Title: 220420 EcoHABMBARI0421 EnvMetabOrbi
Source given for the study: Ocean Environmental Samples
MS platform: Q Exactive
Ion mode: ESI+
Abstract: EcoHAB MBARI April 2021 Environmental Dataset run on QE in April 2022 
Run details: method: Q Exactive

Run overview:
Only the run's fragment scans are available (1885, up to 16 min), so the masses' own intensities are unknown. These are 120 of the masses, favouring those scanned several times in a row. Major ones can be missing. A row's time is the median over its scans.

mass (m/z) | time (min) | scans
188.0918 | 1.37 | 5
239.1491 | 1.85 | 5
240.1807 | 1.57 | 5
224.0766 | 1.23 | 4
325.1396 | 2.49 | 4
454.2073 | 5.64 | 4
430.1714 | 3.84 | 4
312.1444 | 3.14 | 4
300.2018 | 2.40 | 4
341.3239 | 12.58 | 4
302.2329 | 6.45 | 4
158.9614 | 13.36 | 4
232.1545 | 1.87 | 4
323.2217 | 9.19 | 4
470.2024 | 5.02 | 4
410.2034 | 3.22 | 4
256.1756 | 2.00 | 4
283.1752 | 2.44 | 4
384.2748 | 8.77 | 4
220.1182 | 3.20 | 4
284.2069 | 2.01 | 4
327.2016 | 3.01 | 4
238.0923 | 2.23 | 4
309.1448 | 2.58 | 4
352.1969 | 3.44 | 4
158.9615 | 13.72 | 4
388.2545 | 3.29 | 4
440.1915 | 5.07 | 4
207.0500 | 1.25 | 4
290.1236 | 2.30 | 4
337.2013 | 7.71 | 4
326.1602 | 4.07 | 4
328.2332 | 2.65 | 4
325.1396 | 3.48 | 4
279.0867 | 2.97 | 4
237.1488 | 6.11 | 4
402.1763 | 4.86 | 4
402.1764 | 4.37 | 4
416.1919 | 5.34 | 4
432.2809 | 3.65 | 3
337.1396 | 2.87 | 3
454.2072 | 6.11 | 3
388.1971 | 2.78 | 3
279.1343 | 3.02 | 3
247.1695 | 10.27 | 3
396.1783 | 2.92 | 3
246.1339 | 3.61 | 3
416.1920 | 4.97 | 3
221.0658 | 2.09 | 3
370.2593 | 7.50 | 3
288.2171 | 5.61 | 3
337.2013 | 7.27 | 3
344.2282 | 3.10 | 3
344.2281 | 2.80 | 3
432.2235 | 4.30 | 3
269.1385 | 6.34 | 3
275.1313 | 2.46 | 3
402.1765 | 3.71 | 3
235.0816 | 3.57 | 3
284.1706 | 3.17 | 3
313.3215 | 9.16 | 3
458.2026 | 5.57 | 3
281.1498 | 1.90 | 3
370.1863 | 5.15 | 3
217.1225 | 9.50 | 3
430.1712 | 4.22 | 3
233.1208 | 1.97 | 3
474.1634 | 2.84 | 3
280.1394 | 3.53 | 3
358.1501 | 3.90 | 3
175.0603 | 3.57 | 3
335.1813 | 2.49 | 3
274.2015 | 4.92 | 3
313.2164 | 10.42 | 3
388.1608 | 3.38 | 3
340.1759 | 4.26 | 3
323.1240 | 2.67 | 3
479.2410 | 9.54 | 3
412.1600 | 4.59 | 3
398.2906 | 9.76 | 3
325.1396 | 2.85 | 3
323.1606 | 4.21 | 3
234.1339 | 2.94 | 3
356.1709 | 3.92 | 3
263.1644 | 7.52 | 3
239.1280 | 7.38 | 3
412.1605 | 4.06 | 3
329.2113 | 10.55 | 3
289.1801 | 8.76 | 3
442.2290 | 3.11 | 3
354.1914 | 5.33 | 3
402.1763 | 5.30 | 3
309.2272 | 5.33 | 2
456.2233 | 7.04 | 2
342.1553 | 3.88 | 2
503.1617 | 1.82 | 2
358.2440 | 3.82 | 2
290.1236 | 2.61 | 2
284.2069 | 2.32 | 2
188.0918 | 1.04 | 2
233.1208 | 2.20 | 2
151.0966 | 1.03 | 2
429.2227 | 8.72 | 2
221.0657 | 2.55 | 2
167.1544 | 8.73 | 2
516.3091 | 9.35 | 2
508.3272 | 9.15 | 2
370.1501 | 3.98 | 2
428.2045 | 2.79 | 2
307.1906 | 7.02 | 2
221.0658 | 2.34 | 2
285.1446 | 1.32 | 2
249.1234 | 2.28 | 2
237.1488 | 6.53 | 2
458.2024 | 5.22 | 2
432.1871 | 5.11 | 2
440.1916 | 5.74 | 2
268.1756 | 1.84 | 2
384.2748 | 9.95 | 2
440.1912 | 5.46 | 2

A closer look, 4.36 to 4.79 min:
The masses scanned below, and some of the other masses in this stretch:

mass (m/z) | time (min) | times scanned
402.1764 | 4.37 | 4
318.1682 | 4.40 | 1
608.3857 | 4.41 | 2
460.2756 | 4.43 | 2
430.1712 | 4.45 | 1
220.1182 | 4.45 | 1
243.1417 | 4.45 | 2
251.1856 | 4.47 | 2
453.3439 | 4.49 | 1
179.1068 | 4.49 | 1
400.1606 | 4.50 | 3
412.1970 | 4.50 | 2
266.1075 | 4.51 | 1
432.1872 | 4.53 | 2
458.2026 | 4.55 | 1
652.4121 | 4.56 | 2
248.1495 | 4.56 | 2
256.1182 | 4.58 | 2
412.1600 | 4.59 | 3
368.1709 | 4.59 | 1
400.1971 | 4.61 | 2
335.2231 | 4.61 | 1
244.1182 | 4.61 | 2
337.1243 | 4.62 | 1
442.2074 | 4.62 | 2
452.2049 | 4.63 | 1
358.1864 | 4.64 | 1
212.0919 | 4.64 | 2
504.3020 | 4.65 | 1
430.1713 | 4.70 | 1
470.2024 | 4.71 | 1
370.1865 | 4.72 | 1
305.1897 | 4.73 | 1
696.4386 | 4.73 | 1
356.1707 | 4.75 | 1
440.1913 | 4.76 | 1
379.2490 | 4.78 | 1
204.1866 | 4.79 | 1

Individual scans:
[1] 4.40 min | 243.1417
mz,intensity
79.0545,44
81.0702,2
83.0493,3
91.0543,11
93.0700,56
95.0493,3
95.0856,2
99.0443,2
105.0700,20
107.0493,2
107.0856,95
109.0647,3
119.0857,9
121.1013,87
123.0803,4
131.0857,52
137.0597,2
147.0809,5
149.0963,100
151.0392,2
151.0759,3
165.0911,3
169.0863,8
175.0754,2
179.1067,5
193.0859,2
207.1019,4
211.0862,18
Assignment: Best ion formula, uncertain: C13H23O2S+.
Peaks:
  179.1067 C11H15O2+
  149.0963 C10H13O+
  147.0809 C10H11O+
  131.0857 C10H11+
  121.1013 C9H13+
  119.0857 C9H11+
  107.0856 C8H11+
  105.0700 C8H9+
  93.0700 C7H9+
  91.0543 C7H7+
  79.0545 C6H7+

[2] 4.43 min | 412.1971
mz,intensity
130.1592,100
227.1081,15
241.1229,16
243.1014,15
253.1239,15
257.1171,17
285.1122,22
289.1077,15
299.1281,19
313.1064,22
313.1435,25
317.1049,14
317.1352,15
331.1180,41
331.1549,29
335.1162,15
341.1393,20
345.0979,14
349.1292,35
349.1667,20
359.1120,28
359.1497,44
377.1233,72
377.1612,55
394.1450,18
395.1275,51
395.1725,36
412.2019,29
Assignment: Ion formula C20H30NO8+; adduct and structure open.

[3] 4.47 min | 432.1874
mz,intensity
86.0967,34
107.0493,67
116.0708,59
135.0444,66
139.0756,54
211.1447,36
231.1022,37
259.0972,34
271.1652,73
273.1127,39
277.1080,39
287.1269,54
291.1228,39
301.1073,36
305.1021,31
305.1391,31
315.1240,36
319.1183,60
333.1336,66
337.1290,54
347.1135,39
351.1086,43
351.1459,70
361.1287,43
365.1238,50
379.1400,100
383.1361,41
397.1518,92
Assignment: Ion formula C19H30NO10+; adduct and structure open. A better scan would help confirm this.
Peaks:
  379.1400 C19H23O8+
  365.1238 C18H21O8+
  361.1287 C19H21O7+
  351.1086 C17H19O8+
  347.1135 C18H19O7+
  337.1290 C17H21O7+
  333.1336 C18H21O6+
  319.1183 C17H19O6+
  315.1240 C18H19O5+
  305.1391 C17H21O5+
  305.1021 C16H17O6+
  301.1073 C17H17O5+
  291.1228 C16H19O5+
  273.1127 C16H17O4+
  231.1022 C14H15O3+
  139.0756 C8H11O2+
  135.0444 C8H7O2+
  107.0493 C7H7O+

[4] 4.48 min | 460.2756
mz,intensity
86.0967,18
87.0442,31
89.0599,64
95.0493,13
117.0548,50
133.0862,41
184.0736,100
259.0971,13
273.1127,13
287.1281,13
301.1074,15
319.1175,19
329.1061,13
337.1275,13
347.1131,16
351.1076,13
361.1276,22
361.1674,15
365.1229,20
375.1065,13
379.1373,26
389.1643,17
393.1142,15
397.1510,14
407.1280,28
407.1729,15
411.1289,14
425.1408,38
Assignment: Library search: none. No formula scored well. Fragments with one fitting formula: 133.0862 C6H13O3+, 117.0548 C5H9O3+, 95.0493 C6H7O+, 89.0599 C4H9O2+, 87.0442 C4H7O2+, 86.0967 C5H12N+. Often a marker: 133.0862 (polyethylene glycol unit), 89.0599 (polyethylene glycol unit); isomers are possible.

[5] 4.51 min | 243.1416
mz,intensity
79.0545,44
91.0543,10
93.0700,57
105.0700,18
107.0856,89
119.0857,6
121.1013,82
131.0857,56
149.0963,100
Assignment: Best ion formula, uncertain: C13H23O2S+.
Peaks:
  149.0963 C10H13O+
  131.0857 C10H11+
  121.1013 C9H13+
  119.0857 C9H11+
  107.0856 C8H11+
  105.0700 C8H9+
  93.0700 C7H9+
  91.0543 C7H7+
  79.0545 C6H7+

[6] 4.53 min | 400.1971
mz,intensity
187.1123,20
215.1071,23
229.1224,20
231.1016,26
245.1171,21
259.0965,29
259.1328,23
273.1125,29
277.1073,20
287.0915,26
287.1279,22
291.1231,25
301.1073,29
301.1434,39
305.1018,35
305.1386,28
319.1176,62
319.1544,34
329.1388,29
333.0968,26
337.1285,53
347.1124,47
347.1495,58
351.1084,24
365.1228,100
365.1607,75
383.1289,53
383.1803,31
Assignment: Ion C19H30NO8+, likely [M+NH4]+ of C19H26O8; structure open.
Peaks:
  365.1607 C19H25O7+
  347.1495 C19H23O6+
  337.1285 C17H21O7+
  329.1388 C19H21O5+
  319.1544 C18H23O5+
  319.1176 C17H19O6+
  305.1386 C17H21O5+
  305.1018 C16H17O6+
  301.1434 C18H21O4+
  301.1073 C17H17O5+
  291.1231 C16H19O5+
  287.1279 C17H19O4+
  287.0915 C16H15O5+
  273.1125 C16H17O4+
  259.1328 C16H19O3+
  215.1071 C14H15O2+
  187.1123 C13H15O+

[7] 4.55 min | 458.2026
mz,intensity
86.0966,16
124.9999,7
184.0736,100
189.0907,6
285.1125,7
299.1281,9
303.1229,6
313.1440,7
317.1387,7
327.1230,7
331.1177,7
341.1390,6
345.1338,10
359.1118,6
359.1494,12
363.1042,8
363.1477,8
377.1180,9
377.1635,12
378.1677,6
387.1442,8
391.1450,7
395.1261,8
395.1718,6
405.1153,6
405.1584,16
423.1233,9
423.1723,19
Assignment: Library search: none. No formula scored well. Fragments with one fitting formula: 86.0966 C5H12N+.

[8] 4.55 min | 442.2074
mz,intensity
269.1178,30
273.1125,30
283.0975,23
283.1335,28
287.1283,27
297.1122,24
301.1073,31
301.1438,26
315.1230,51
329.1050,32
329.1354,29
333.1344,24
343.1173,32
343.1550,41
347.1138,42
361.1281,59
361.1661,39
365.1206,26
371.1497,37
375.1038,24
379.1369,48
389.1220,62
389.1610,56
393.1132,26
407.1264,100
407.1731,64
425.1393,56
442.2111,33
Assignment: Ion formula C21H32NO9+; adduct and structure open. A better scan would help confirm this.

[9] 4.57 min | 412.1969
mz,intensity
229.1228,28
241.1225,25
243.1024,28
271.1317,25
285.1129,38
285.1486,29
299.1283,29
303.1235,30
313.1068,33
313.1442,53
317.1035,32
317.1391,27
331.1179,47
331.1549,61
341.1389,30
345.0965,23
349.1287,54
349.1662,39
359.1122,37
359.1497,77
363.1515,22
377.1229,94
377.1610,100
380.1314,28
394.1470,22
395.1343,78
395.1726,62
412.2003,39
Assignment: Ion C20H30NO8+, likely [M+NH4]+ of C20H26O8; structure open.

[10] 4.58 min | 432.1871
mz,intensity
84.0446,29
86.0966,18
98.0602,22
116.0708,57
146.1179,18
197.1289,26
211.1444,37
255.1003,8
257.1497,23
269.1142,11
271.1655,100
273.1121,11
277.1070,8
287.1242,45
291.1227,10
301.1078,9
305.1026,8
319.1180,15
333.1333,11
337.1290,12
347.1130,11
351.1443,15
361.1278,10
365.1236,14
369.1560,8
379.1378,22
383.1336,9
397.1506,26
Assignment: Ion formula C19H30NO10+; adduct and structure open. A better scan would help confirm this.

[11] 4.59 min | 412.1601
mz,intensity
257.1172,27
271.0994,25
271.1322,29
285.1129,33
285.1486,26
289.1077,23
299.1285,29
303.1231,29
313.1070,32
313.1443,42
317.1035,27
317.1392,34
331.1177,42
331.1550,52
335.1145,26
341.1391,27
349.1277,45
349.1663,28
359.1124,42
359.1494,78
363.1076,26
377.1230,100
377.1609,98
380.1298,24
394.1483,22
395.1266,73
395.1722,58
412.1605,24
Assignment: Ion C19H26NO9+, likely [M+NH4]+ of C19H22O9; structure open.
Peaks:
  412.1605 C19H26NO9+ precursor
  377.1230 C19H21O8+
  363.1076 C18H19O8+
  359.1124 C19H19O7+
  349.1277 C18H21O7+
  331.1177 C18H19O6+
  317.1392 C18H21O5+
  313.1070 C18H17O5+
  303.1231 C17H19O5+
  299.1285 C18H19O4+
  289.1077 C16H17O5+
  285.1486 C18H21O3+
  285.1129 C17H17O4+
  271.1322 C17H19O3+
  257.1172 C16H17O3+

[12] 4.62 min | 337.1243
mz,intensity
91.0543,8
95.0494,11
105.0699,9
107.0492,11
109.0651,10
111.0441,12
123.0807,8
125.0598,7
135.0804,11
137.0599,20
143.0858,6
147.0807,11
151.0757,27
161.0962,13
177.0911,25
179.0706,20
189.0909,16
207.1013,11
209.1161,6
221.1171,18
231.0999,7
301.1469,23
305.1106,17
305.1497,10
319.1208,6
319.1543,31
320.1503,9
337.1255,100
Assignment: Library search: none. No formula scored well. Losses from the precursor: HCl to 301.1469. Fragments with one fitting formula: 151.0757 C9H11O2+, 143.0858 C11H11+, 137.0599 C8H9O2+, 135.0804 C9H11O+, 125.0598 C7H9O2+, 123.0807 C8H11O+, 111.0441 C6H7O2+, 109.0651 C7H9O+, 107.0492 C7H7O+, 105.0699 C8H9+, 95.0494 C6H7O+, 91.0543 C7H7+. Often a marker: 91.0543 (benzyl or tropylium); isomers are possible.

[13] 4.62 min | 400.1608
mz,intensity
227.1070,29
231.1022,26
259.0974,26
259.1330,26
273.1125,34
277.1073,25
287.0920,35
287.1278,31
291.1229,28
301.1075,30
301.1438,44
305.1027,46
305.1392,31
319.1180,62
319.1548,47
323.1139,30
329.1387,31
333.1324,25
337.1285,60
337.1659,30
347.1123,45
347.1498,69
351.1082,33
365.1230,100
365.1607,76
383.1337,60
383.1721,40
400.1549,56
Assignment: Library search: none. No formula scored well. Losses from the precursor: NH3 to 383.1337, H2O + NH3 to 365.1230.

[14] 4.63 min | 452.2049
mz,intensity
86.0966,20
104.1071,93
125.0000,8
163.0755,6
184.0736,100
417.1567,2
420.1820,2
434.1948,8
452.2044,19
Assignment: Best ion formula, uncertain: C19H35NO9P+.
Peaks:
  452.2044 C19H35NO9P+ precursor
  434.1948 C19H33NO8P+
  184.0736 C5H15NO4P+
  163.0755 C10H11O2+
  125.0000 C2H6O4P+
  104.1071 C5H14NO+
  86.0966 C5H12N+

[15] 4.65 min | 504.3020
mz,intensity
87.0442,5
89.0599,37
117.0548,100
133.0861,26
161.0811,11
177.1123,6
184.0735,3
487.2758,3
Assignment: Likely COC(=O)COCCOCCOCCOCCOCCOCCOCCOCCOCCO (C21H42O12, [M+NH4]+).
Chance of each structure for C21H42O12 [M+NH4]+:
  COC(=O)COCCOCCOCCOCCOCCOCCOCCOCCOCCO 0.78
  none of these 0.22
Peaks:
  177.1123 C8H17O4+ (*CCOCCOCCOCCO)
  161.0811 C7H13O4+
  133.0861 C6H13O3+ (*CCOCCOCCO)
  117.0548 C5H9O3+
  89.0599 C4H9O2+ (*CCOCCO)
  87.0442 C4H7O2+

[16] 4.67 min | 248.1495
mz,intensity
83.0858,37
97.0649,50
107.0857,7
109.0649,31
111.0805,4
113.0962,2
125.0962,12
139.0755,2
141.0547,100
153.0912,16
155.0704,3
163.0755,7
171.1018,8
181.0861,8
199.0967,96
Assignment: Ion C11H22NO5+, likely [M+NH4]+ of C11H18O5; structure open.
Peaks:
  199.0967 C10H15O4+
  181.0861 C10H13O3+
  171.1018 C9H15O3+
  163.0755 C10H11O2+
  153.0912 C9H13O2+
  125.0962 C8H13O+
  109.0649 C7H9O+
  107.0857 C8H11+
  97.0649 C6H9O+
  83.0858 C6H11+

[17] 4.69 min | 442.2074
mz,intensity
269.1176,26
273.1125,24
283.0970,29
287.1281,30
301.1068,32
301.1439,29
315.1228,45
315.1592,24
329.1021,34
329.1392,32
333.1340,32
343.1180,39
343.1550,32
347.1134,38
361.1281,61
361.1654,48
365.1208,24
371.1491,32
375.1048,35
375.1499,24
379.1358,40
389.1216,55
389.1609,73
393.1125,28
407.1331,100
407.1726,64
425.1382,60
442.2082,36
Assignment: Ion C21H32NO9+, likely [M+NH4]+ of C21H28O9; structure open.
Peaks:
  442.2082 C21H32NO9+ precursor
  389.1609 C21H25O7+
  371.1491 C21H23O6+
  361.1654 C20H25O6+
  361.1281 C19H21O7+
  347.1134 C18H19O7+
  343.1550 C20H23O5+
  343.1180 C19H19O6+
  333.1340 C18H21O6+
  329.1392 C19H21O5+
  329.1021 C18H17O6+
  315.1592 C19H23O4+
  315.1228 C18H19O5+
  301.1439 C18H21O4+

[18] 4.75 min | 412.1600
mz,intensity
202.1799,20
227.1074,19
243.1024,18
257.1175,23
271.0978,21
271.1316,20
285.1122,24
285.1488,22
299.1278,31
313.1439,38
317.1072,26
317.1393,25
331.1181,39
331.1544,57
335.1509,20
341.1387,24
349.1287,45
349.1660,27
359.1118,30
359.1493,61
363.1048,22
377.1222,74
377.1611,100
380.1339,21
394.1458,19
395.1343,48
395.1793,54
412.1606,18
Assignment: Ion formula C19H26NO9+; adduct and structure open.
Peaks:
  412.1606 C19H26NO9+ precursor
  395.1343 C19H23O9+
  380.1339 C18H22NO8+
  359.1118 C19H19O7+
  349.1287 C18H21O7+
  331.1181 C18H19O6+
  317.1393 C18H21O5+
  299.1278 C18H19O4+
  285.1488 C18H21O3+
  285.1122 C17H17O4+
  271.0978 C16H15O4+
  257.1175 C16H17O3+
  243.1024 C15H15O3+
  227.1074 C15H15O2+

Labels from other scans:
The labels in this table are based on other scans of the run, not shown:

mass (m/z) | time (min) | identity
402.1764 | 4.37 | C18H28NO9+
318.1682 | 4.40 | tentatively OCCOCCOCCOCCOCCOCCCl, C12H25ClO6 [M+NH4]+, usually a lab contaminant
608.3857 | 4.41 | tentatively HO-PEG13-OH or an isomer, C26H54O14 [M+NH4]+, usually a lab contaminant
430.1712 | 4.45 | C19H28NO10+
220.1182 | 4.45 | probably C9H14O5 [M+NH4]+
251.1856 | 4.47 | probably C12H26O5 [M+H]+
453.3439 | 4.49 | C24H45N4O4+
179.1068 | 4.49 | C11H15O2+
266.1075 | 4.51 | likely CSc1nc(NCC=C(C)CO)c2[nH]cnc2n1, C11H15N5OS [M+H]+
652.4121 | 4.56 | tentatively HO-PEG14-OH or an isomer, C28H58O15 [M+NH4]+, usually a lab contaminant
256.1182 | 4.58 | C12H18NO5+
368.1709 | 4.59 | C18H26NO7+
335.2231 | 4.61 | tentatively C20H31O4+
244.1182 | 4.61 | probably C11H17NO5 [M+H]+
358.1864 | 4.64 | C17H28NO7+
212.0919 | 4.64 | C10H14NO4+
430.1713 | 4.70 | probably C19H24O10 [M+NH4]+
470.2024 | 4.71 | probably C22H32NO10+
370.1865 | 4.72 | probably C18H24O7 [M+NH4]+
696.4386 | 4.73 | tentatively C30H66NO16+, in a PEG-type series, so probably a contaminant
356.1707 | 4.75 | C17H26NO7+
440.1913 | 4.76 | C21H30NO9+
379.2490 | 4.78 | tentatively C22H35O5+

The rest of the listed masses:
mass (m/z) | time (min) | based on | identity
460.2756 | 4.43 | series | likely a PEG-type polymer or detergent, one of a series with steps of C2H4O
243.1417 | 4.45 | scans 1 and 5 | tentatively C13H23O2S+
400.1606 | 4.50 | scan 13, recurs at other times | unlabelled (perhaps background, or a peak's tail)
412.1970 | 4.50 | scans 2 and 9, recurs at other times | probably C20H26O8 [M+NH4]+ (perhaps background, or a peak's tail)
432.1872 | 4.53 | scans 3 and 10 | probably C19H30NO10+
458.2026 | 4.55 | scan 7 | unlabelled
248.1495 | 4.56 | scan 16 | probably C11H18O5 [M+NH4]+
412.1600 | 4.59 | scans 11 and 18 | probably C19H22O9 [M+NH4]+
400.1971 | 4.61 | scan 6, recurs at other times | probably C19H26O8 [M+NH4]+ (perhaps background, or a peak's tail)
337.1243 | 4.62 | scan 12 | unlabelled
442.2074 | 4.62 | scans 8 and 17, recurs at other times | probably C21H28O9 [M+NH4]+ (perhaps background, or a peak's tail)
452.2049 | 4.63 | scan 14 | tentatively C19H35NO9P+
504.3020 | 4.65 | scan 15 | likely COC(=O)COCCOCCOCCOCCOCCOCCOCCOCCOCCO, C21H42O12 [M+NH4]+, usually a lab contaminant
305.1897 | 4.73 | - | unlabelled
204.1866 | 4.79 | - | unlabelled